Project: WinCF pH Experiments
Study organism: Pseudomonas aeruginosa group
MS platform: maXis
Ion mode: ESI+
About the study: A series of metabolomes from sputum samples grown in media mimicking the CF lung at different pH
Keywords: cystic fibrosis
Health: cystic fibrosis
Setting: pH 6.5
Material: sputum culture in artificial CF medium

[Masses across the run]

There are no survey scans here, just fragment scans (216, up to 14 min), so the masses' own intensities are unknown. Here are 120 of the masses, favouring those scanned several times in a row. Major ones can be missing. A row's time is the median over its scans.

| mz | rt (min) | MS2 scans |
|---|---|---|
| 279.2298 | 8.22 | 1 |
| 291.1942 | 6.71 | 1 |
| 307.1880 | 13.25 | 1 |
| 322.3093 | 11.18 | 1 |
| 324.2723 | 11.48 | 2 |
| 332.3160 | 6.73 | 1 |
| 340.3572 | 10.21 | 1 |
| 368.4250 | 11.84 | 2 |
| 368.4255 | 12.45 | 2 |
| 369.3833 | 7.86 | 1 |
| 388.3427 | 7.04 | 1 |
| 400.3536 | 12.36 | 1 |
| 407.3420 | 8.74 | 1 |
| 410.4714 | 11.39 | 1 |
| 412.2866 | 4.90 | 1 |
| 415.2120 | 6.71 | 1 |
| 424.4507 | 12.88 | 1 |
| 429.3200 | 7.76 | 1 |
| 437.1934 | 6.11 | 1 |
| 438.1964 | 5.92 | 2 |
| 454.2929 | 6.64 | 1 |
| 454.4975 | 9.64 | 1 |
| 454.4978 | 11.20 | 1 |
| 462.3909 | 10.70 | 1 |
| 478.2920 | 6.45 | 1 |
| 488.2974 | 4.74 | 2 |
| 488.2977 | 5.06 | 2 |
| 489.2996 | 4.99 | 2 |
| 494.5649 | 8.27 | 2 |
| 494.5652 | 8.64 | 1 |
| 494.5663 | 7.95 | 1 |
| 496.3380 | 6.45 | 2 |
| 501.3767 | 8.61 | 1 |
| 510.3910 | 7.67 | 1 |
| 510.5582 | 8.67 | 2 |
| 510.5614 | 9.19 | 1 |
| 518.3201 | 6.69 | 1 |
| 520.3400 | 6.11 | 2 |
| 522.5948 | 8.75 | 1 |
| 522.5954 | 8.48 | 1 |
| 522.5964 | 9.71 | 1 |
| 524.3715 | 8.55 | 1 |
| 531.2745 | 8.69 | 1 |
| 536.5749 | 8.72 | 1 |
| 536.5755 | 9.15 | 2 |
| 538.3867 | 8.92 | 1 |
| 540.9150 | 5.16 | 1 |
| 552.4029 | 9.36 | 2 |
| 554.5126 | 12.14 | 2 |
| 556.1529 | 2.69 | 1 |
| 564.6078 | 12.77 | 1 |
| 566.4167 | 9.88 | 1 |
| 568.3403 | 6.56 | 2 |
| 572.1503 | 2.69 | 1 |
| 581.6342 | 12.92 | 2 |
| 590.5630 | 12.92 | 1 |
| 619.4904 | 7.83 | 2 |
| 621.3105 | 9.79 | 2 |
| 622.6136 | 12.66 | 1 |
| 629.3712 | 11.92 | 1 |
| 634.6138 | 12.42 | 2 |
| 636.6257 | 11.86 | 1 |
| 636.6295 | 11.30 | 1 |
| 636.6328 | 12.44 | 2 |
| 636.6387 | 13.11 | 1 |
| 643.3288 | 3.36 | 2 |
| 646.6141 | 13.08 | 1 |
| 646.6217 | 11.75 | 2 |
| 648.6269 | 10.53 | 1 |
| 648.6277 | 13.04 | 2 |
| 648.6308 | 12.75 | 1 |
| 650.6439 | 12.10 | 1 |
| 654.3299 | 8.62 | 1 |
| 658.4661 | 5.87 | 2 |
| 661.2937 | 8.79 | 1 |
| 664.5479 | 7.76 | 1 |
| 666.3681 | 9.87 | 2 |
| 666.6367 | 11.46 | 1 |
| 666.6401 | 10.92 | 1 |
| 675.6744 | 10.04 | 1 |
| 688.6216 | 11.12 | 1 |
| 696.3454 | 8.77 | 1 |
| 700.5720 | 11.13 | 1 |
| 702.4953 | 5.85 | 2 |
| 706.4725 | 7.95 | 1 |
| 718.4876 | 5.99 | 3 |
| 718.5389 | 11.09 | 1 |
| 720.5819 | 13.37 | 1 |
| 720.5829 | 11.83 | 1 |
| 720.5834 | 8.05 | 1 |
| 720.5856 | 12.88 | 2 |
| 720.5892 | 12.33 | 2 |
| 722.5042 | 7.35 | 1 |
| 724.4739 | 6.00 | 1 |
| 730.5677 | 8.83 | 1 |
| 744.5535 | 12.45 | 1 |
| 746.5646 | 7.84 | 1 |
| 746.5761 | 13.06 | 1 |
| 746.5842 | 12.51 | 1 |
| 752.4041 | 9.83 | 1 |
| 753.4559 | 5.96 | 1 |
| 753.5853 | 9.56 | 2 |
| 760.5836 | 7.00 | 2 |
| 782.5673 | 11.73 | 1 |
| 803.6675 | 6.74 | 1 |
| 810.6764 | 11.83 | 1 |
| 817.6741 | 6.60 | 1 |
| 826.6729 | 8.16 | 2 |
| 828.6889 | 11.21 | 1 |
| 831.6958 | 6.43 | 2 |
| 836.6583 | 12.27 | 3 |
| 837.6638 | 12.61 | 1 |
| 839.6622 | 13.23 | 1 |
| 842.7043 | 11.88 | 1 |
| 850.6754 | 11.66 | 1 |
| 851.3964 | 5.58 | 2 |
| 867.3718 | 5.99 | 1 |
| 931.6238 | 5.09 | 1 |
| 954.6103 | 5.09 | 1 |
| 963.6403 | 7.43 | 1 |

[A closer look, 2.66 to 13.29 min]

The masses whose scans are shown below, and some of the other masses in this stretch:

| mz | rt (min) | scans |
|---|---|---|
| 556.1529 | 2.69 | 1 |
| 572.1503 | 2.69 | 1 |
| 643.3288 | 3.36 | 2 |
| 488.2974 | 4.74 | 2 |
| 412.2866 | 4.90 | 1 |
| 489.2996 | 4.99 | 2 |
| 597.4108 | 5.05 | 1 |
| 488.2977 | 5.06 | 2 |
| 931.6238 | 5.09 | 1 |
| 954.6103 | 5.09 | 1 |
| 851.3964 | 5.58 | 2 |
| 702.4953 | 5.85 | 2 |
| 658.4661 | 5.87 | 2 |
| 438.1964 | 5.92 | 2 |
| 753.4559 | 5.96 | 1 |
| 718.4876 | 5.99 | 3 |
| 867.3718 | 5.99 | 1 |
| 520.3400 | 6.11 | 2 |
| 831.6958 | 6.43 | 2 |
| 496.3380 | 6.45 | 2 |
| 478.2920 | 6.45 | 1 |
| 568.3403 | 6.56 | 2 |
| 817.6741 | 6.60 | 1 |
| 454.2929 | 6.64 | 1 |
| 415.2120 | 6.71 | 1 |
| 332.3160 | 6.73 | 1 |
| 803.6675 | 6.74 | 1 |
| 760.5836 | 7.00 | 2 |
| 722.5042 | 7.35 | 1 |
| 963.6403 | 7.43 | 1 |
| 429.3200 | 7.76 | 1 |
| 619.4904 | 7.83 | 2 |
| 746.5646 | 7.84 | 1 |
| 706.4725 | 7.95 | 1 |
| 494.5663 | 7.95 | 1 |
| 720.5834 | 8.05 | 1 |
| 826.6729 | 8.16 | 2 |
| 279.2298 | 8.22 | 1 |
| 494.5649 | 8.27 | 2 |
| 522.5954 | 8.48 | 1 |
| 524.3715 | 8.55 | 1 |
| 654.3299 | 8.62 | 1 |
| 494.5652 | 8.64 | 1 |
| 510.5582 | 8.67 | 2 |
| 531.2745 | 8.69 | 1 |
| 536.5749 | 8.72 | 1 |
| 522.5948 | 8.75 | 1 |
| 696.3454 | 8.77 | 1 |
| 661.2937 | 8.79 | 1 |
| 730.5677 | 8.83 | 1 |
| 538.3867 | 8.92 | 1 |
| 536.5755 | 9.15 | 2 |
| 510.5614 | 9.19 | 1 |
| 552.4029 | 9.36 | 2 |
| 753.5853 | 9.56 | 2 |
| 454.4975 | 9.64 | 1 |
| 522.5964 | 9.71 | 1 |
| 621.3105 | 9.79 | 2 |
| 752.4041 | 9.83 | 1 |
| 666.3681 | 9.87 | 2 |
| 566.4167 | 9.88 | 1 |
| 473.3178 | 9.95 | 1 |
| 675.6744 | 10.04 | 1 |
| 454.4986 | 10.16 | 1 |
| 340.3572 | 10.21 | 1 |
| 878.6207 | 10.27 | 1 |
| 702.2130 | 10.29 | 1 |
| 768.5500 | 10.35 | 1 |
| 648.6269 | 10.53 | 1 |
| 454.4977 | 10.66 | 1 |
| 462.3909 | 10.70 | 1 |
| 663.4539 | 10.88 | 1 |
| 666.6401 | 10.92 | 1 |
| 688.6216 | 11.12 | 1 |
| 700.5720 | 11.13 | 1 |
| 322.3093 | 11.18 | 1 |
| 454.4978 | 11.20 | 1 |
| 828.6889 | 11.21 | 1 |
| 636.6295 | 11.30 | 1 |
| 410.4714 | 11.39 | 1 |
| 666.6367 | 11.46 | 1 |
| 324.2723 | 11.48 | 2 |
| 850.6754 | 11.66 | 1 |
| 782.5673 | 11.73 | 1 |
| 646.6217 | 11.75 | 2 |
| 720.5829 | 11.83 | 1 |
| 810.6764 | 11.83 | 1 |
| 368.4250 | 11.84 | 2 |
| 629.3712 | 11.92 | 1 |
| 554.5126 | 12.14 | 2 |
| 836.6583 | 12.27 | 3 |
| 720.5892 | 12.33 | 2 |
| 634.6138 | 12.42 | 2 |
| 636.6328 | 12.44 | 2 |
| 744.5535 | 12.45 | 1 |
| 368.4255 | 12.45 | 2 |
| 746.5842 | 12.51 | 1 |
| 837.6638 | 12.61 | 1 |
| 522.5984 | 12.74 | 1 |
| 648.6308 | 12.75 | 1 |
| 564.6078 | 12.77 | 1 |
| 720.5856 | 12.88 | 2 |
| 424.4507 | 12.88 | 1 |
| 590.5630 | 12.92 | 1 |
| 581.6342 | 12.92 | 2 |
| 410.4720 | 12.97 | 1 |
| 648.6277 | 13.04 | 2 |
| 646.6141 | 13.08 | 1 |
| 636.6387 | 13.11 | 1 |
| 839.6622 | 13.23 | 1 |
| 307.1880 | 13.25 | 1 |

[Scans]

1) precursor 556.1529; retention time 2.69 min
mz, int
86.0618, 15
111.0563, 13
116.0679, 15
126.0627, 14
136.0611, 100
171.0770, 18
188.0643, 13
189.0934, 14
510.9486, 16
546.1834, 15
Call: Best ion formula, uncertain: C20H27N7O10P+. A better scan would help confirm this.

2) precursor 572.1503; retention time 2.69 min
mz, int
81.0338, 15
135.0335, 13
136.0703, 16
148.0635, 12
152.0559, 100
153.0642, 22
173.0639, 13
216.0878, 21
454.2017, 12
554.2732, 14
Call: Best ion formula, uncertain: C20H27N7O11P+. Confidence 0.58.
Ranked candidates for C20H26N7O11P [M+H]+: Cc1cn(C2CC(OP(=O)(O)OCC3OC(n4cnc5c(=O)[nH]c(N)nc54)CC3O)C(CO)O2)c(=O)[nH]c1=O (0.20); Cc1cn(C2CC(CO)C(OP(=O)(O)OCC3OC(n4cnc5c(=O)[nH]c(N)nc54)CC3O)O2)c(=O)[nH]c1=O (0.08); Cc1cn(C2CC(O)C(COP(=O)(O)OC3CC(n4cnc5c(=O)[nH]c(N)nc54)OC3CO)O2)c(=O)[nH]c1=O (0.06); Cc1c2n(c(=O)[nH]c1=O)COC(CO)(COP(=O)(O)OC1CC(n3cnc4c(=O)[nH]c(N)nc43)OC1CO)C2 (0.05); none of these (0.61)
Assigned peaks: 81.0338: C5H5O+

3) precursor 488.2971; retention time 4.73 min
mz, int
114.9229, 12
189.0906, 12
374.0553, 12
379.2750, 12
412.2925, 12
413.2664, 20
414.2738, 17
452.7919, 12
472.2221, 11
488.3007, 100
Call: Best ion formula, uncertain: C26H43NNaO6+. A better scan would help confirm this.

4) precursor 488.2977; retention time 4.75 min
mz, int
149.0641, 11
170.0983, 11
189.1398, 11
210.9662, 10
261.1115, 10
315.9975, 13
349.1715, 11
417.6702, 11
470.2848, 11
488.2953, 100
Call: Best ion formula, uncertain: C26H43NNaO6+.

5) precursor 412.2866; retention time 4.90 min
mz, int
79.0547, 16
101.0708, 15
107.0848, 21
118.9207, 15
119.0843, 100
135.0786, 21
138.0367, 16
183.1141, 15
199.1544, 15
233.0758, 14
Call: Best ion formula, uncertain: C26H38NO3+. Possibly formed in the source. Much of the strong signal is not assigned to this ion.

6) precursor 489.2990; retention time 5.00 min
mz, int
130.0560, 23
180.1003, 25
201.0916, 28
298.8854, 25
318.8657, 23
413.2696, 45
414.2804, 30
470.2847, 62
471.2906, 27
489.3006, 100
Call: No formula scored well. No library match.

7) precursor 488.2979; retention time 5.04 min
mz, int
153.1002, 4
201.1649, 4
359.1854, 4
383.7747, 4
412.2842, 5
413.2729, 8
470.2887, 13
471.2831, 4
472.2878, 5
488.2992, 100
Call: Tentatively glycocholic acid, CC(CCC(=O)NCC(=O)O)C1CCC2C3C(O)CC4CC(O)CCC4(C)C3CC(O)C12C or a related isomer (C26H43NO6, [M+Na]+).

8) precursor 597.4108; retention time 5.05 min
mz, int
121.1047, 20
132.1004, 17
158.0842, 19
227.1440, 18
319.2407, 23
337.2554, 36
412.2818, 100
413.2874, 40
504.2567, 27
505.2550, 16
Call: No formula scored well. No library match.

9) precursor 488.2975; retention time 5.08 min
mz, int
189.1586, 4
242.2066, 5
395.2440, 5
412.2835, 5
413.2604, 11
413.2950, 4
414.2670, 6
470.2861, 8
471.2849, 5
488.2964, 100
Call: Ion formula C26H43NNaO6+; adduct and structure open. A better scan would help confirm this.

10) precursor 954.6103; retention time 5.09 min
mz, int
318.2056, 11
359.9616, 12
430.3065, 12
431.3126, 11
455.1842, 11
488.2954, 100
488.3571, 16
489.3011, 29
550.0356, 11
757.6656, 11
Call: Best ion formula, uncertain: C52H86N2NaO12+. The selected precursor is its M+1 isotope peak. Confidence 0.74.

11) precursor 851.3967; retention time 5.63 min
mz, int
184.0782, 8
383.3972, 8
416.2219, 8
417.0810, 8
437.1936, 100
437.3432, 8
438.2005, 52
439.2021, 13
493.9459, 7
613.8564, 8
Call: Best ion formula, uncertain: C48H60NaO12+. A better scan would help confirm this. Confidence 0.74.
Assigned peaks: 437.3432: C30H45O2+

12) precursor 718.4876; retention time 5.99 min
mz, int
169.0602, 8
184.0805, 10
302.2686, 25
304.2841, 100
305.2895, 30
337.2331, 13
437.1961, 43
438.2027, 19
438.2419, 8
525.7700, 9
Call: By mass alone: 169.0602 C7H9N2O3+. No formula scored well. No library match.

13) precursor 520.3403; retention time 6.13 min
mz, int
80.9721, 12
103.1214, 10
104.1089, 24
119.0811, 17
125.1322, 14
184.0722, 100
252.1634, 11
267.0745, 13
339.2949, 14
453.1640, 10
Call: Tentatively the lipid LPC 18:2 (C26H50NO7P, [M+H]+). Confidence 0.58.
Assigned peaks: 125.1322: C9H17+

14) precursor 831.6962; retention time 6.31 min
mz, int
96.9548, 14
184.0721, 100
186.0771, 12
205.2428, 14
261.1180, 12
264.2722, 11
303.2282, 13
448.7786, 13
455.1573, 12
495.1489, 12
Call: Best ion formula, uncertain: C47H96N2O7P+.

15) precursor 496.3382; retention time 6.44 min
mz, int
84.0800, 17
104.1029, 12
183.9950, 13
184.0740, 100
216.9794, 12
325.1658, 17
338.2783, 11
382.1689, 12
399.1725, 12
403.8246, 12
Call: Best ion formula, uncertain: C24H51NO7P+. Confidence 0.87.
Assigned peaks: 84.0800: C5H10N+

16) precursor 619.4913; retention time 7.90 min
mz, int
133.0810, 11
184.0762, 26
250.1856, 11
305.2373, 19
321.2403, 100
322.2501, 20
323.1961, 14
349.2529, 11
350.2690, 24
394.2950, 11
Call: Best ion formula, uncertain: C38H67O6+. A better scan would help confirm this.

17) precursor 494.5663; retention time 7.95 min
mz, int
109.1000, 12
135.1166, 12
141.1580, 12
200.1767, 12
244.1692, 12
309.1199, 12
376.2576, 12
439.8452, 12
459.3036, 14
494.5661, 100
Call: Best ion formula, uncertain: C34H72N+. A better scan would help confirm this.

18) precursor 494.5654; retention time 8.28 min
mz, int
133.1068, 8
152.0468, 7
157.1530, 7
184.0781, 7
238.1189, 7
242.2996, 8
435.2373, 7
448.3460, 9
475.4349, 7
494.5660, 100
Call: Best ion formula, uncertain: C34H72N+. A better scan would help confirm this.

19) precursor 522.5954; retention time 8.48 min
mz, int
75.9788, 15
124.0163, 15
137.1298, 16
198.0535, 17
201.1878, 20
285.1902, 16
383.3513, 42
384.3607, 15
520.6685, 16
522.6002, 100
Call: Best ion formula, uncertain: C36H76N+. A better scan would help confirm this. Much of the strong signal is not assigned to this ion.

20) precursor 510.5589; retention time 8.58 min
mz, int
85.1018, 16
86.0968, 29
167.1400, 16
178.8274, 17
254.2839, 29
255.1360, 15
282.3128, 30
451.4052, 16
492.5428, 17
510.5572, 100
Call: Best ion formula, uncertain: C34H72NO+. A better scan would help confirm this. Much of the strong signal is not assigned to this ion.

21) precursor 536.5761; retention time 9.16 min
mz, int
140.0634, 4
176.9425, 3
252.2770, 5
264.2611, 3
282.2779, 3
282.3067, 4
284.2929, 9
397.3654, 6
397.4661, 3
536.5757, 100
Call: Best ion formula, uncertain: C36H74NO+. A better scan would help confirm this.

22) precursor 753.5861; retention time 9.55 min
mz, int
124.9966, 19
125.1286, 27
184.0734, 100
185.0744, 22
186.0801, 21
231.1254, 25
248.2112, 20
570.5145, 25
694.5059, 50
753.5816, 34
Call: Best ion formula, uncertain: C41H83N2NaO6P+. Another ion of the same compound would help confirm this. Confidence 0.50.
Assigned peaks: 753.5816: precursor; 124.9966: C2H2N2NaO3+

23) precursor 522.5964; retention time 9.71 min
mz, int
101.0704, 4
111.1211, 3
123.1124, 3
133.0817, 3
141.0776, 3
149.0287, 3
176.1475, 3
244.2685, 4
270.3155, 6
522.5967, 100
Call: Best ion formula, uncertain: C36H76N+.

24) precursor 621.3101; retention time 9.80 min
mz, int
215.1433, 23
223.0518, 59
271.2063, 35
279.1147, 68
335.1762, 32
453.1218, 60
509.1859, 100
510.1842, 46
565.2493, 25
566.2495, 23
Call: Tentatively CC(C)(C)c1ccc(OP2OCC3(CO2)COP(=O)(Oc2ccc(C(C)(C)C)cc2C(C)(C)C)OC3)c(C(C)(C)C)c1 or a related isomer (C33H50O7P2, [M+H]+). Confidence 0.51.
Ranked candidates for C33H50O7P2 [M+H]+: CC(C)(C)c1ccc(OP2OCC3(CO2)COP(=O)(Oc2ccc(C(C)(C)C)cc2C(C)(C)C)OC3)c(C(C)(C)C)c1 (0.35); none of these (0.65)
Assigned peaks: 565.2493: C29H43O7P2+ (C4H8 lost); 509.1859: C25H35O7P2+; 453.1218: C21H27O7P2+; 271.2063: C19H27O+; 223.0518: C11H12O3P+; 215.1433: C15H19O+

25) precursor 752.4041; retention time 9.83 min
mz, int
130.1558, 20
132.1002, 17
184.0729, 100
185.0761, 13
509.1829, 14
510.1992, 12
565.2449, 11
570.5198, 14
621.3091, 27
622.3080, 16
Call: No formula scored well. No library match.

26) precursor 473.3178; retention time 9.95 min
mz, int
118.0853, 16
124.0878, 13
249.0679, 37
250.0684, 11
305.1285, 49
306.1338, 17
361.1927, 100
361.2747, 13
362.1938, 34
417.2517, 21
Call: Likely formula C29H45O3P ([M+H]+, ion C29H46O3P+). Confidence 0.86. Likely class: Benzene and substituted derivatives. A better scan would help confirm this.
Ranked candidates for C29H45O3P [M+H]+: bis(2,4-ditert-butylphenyl) methyl phosphite, COP(Oc1ccc(C(C)(C)C)cc1C(C)(C)C)Oc1ccc(C(C)(C)C)cc1C(C)(C)C (0.24); CC(C)(C)c1ccc(OP(C)(=O)Oc2ccc(C(C)(C)C)cc2C(C)(C)C)c(C(C)(C)C)c1 (0.07); Cc1cc(C(C)(C)C)c(OP(O)Oc2ccc(C(C)(C)C)cc2C(C)(C)C)c(C(C)(C)C)c1 (0.03); none of these (0.66)
Assigned peaks: 361.1927: C21H30O3P+; 305.1285: C17H22O3P+; 249.0679: C13H14O3P+

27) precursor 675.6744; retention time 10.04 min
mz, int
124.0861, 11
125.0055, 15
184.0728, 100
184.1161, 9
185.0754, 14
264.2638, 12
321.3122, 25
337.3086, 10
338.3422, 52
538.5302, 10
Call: Possibly a dimer of the ion at 338.3422. By mass alone: 124.0861 C6H10N3+. No formula scored well. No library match.

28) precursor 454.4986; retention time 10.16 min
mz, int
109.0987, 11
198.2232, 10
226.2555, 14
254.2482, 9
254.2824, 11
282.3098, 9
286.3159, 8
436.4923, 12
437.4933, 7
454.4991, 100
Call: Best ion formula, uncertain: C30H64NO+.

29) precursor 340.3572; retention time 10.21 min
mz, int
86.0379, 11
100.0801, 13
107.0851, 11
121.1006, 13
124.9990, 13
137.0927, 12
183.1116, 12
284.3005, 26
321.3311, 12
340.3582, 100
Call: Best ion formula, uncertain: C22H46NO+. A better scan would help confirm this.

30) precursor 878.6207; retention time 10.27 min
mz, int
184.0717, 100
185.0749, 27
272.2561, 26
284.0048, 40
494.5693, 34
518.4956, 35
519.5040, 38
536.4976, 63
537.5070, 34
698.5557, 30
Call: Losses from the precursor: C6H12O6 to 698.5557. No formula scored well. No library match.

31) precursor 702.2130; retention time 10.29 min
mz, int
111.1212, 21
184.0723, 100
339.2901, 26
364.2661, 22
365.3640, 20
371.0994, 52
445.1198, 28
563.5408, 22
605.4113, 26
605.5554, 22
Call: Likely siloxane background ion. A better scan would help confirm this. Confidence 0.93.

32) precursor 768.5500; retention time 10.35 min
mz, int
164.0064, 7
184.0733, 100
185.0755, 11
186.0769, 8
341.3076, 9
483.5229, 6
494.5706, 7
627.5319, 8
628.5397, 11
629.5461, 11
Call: Best ion formula, uncertain: C43H79NO8P+. Confidence 0.83. Likely class: Glycerophospholipids.
Assigned peaks: 629.5461: C41H73O4+; 628.5397: C37H75NO4P+; 627.5319: C41H71O4+

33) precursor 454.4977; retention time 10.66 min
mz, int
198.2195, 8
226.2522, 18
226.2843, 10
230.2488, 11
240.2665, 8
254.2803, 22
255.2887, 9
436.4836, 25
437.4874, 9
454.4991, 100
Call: Ion formula C30H64NO+; adduct and structure open. A better scan would help confirm this.

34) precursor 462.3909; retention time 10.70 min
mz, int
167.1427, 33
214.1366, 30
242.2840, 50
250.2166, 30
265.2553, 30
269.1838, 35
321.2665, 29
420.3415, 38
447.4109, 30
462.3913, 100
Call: Best ion formula, uncertain: C27H53NNaO3+. Another ion of the same compound would help confirm this.

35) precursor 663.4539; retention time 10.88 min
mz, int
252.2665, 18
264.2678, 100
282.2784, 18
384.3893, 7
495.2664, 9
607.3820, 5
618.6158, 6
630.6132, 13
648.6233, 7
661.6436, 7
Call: Ion formula C42H64O4P+; adduct and structure open. A better scan would help confirm this. Much of the strong signal is not assigned to this ion.

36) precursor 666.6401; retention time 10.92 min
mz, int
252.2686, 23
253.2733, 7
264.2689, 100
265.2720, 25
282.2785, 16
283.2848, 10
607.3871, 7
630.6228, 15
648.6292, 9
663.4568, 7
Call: Likely formula C42H83NO4 ([M+H]+, ion C42H84NO4+). Confidence 0.94. Likely class: Organooxygen compounds.
Assigned peaks: 648.6292: C42H82NO3+ (H2O lost); 282.2785: C18H36NO+; 264.2689: C18H34N+; 252.2686: C17H34N+

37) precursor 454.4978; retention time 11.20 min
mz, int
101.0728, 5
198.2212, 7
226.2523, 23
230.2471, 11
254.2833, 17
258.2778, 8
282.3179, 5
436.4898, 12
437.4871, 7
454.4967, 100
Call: Best ion formula, uncertain: C30H64NO+.

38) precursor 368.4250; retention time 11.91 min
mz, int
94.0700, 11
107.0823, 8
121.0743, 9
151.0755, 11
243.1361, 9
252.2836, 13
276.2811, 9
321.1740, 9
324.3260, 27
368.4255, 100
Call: Best ion formula, uncertain: C25H54N+.

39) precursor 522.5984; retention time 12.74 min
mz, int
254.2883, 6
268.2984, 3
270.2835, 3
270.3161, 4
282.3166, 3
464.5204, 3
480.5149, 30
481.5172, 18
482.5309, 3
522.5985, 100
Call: Best ion formula, uncertain: C36H76N+.

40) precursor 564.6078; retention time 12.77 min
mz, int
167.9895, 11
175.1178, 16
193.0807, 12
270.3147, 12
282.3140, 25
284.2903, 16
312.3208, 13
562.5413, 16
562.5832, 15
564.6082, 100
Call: Best ion formula, uncertain: C38H78NO+.

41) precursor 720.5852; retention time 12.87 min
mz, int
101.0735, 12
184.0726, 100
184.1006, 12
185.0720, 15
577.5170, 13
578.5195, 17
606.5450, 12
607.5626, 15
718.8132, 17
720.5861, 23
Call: Best ion formula, uncertain: C40H83NO7P+. A better scan would help confirm this. Confidence 0.82.
Assigned peaks: 720.5861: precursor; 607.5626: C39H75O4+; 606.5450: C38H72NO4+; 577.5170: C37H69O4+

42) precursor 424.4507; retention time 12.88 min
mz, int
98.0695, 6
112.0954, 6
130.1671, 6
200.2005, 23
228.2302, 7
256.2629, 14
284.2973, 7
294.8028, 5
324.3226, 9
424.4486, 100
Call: Best ion formula, uncertain: C28H58NO+.

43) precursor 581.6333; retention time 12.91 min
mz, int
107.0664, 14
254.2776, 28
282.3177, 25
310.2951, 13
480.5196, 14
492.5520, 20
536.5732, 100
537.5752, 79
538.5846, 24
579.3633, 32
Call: Losses from the precursor: C2H7N to 536.5732. No formula scored well. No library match.

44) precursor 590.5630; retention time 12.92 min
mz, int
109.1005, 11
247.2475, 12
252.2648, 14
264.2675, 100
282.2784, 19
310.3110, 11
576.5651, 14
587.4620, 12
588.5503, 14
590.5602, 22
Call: By mass alone: 109.1005 C8H13+. No formula scored well. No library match.

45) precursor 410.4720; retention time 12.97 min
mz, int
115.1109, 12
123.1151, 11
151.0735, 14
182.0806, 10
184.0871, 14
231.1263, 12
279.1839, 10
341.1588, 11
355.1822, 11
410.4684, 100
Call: Best ion formula, uncertain: C28H60N+.

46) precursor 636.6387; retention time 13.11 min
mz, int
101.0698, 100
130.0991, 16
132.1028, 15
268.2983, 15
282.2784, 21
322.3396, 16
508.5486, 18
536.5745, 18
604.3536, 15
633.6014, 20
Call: By mass alone: 101.0698 C4H9N2O+. No formula scored well. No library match.

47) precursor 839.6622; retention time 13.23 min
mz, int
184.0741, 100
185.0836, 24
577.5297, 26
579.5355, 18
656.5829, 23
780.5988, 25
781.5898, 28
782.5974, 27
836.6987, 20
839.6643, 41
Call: Tentatively the lipid PC O-40:5 (C48H88NO7P, [M+NH4]+). Confidence 0.58.
Assigned peaks: 839.6643: precursor; 782.5974: C44H83N2O7P+•; 781.5898: C44H82N2O7P+ (C4H10 lost); 780.5988: C46H85O7P+•

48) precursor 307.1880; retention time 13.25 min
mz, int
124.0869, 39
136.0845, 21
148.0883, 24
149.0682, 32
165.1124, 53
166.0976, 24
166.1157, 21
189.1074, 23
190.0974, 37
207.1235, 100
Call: No formula scored well. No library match.

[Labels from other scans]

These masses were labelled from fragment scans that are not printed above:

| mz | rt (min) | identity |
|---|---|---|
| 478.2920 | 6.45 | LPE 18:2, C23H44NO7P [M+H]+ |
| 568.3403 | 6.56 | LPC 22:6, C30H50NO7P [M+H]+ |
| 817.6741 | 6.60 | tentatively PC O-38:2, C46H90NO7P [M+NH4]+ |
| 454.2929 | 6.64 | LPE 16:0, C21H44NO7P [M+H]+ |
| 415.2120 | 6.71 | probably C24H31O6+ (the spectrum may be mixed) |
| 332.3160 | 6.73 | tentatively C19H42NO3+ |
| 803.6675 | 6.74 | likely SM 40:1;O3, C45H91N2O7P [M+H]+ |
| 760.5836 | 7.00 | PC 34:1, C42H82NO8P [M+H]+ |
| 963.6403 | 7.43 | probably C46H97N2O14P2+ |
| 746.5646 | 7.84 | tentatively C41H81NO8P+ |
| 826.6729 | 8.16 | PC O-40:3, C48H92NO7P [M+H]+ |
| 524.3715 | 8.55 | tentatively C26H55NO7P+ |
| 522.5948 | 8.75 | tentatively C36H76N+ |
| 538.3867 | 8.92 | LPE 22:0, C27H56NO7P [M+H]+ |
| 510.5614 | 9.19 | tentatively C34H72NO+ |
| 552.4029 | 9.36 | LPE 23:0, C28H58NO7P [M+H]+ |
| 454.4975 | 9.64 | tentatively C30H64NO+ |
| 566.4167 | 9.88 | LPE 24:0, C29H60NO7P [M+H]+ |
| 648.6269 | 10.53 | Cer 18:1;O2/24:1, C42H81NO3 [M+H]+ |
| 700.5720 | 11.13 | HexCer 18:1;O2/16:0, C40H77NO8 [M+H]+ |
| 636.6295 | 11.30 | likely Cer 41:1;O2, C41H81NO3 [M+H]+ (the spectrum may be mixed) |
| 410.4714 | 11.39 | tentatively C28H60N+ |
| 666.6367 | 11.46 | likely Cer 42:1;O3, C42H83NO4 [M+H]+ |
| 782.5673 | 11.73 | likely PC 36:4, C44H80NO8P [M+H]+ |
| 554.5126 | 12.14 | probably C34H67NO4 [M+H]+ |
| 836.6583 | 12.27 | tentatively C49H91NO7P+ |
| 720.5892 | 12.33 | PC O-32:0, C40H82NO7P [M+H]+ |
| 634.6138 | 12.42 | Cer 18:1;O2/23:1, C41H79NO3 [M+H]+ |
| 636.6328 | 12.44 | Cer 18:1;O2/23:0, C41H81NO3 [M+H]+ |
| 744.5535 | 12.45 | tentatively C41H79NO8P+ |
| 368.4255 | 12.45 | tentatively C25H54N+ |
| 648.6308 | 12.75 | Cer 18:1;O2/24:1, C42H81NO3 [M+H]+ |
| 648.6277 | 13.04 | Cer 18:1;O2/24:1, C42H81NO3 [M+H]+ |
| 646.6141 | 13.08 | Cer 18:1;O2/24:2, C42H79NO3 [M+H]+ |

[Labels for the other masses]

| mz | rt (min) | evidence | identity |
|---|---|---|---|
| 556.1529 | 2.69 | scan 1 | tentatively C20H27N7O10P+ |
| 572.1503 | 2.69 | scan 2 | tentatively C20H27N7O11P+ |
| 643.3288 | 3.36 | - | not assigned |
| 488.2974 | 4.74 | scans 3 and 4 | tentatively C26H43NNaO6+ |
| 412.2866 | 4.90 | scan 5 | tentatively C26H38NO3+ (the spectrum may be mixed) |
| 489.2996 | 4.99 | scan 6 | not assigned |
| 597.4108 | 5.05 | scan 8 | not assigned |
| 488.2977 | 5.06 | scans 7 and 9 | tentatively glycocholic acid or an isomer, C26H43NO6 [M+Na]+ |
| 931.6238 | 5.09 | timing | probably [2M+H]+ of the molecule that gives 488.2977 (tentatively glycocholic acid or an isomer) |
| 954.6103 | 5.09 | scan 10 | perhaps an isotope peak of C52H86N2NaO12+ |
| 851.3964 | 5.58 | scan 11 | tentatively C48H60NaO12+ |
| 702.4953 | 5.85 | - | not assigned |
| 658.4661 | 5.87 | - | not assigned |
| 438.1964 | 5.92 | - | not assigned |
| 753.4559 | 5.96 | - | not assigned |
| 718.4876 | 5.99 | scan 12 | not assigned |
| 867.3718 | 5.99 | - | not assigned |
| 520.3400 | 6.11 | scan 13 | tentatively LPC 18:2, C26H50NO7P [M+H]+ |
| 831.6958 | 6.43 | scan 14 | tentatively C47H96N2O7P+ |
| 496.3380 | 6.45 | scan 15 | tentatively C24H51NO7P+ |
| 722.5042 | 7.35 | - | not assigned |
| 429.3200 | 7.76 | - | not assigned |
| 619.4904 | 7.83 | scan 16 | tentatively C38H67O6+ |
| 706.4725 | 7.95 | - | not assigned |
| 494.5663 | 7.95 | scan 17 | tentatively C34H72N+ |
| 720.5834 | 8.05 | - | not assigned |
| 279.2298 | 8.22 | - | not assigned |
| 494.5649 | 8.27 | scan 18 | tentatively C34H72N+ |
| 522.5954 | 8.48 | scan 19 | tentatively C36H76N+ (the spectrum may be mixed) |
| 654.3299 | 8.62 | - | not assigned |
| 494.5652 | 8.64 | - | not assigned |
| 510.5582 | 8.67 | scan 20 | tentatively C34H72NO+ (the spectrum may be mixed) |
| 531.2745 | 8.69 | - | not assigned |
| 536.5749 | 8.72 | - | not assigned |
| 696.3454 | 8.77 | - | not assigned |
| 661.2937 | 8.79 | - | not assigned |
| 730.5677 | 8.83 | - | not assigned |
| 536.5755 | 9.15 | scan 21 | tentatively C36H74NO+ |
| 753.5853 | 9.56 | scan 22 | tentatively C41H83N2NaO6P+ |
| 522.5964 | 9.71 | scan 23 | tentatively C36H76N+ |
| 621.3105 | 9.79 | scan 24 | tentatively CC(C)(C)c1ccc(OP2OCC3(CO2)COP(=O)(Oc2ccc(C(C)(C)C)cc2C(C)(C)C)OC3)c(C(C)(C)C)c1 or an isomer, C33H50O7P2 [M+H]+, usually a lab contaminant |
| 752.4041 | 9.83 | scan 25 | not assigned |
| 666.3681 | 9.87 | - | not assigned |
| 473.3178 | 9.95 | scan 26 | probably C29H45O3P [M+H]+ |
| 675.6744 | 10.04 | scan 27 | not assigned |
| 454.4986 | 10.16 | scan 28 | tentatively C30H64NO+ |
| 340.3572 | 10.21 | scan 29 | tentatively C22H46NO+ |
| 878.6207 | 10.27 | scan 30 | not assigned |
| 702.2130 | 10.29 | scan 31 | probably a siloxane background ion |
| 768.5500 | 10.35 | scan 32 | tentatively C43H79NO8P+ |
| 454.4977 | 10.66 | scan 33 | probably C30H64NO+ |
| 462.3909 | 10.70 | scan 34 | tentatively C27H53NNaO3+ |
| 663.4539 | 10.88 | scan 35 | probably C42H64O4P+ (the spectrum may be mixed) |
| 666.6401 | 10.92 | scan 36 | probably C42H83NO4 [M+H]+ |
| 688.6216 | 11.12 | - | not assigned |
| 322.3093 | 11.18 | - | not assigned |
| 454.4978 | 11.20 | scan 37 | tentatively C30H64NO+ |
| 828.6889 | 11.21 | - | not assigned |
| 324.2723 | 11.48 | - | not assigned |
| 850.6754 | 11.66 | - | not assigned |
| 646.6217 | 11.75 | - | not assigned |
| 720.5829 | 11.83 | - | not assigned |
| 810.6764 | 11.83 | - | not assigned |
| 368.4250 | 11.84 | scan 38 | tentatively C25H54N+ |
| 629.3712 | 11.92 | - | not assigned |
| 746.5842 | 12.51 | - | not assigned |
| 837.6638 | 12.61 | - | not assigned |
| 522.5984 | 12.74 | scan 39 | tentatively C36H76N+ |
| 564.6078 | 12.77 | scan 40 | tentatively C38H78NO+ |
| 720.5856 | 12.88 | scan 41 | tentatively C40H83NO7P+ |
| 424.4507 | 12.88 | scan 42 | tentatively C28H58NO+ |
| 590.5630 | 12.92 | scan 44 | not assigned |
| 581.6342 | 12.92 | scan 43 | not assigned |
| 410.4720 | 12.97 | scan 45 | tentatively C28H60N+ |
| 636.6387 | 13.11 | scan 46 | not assigned |
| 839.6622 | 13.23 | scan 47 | tentatively PC O-40:5, C48H88NO7P [M+NH4]+ |
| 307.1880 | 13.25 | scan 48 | not assigned |

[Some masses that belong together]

- At 5.06 min, 2 masses probably come from one molecule, tentatively glycocholic acid or an isomer (C26H43NO6): 488.2977 [M+Na]+ and 931.6238 [2M+H]+.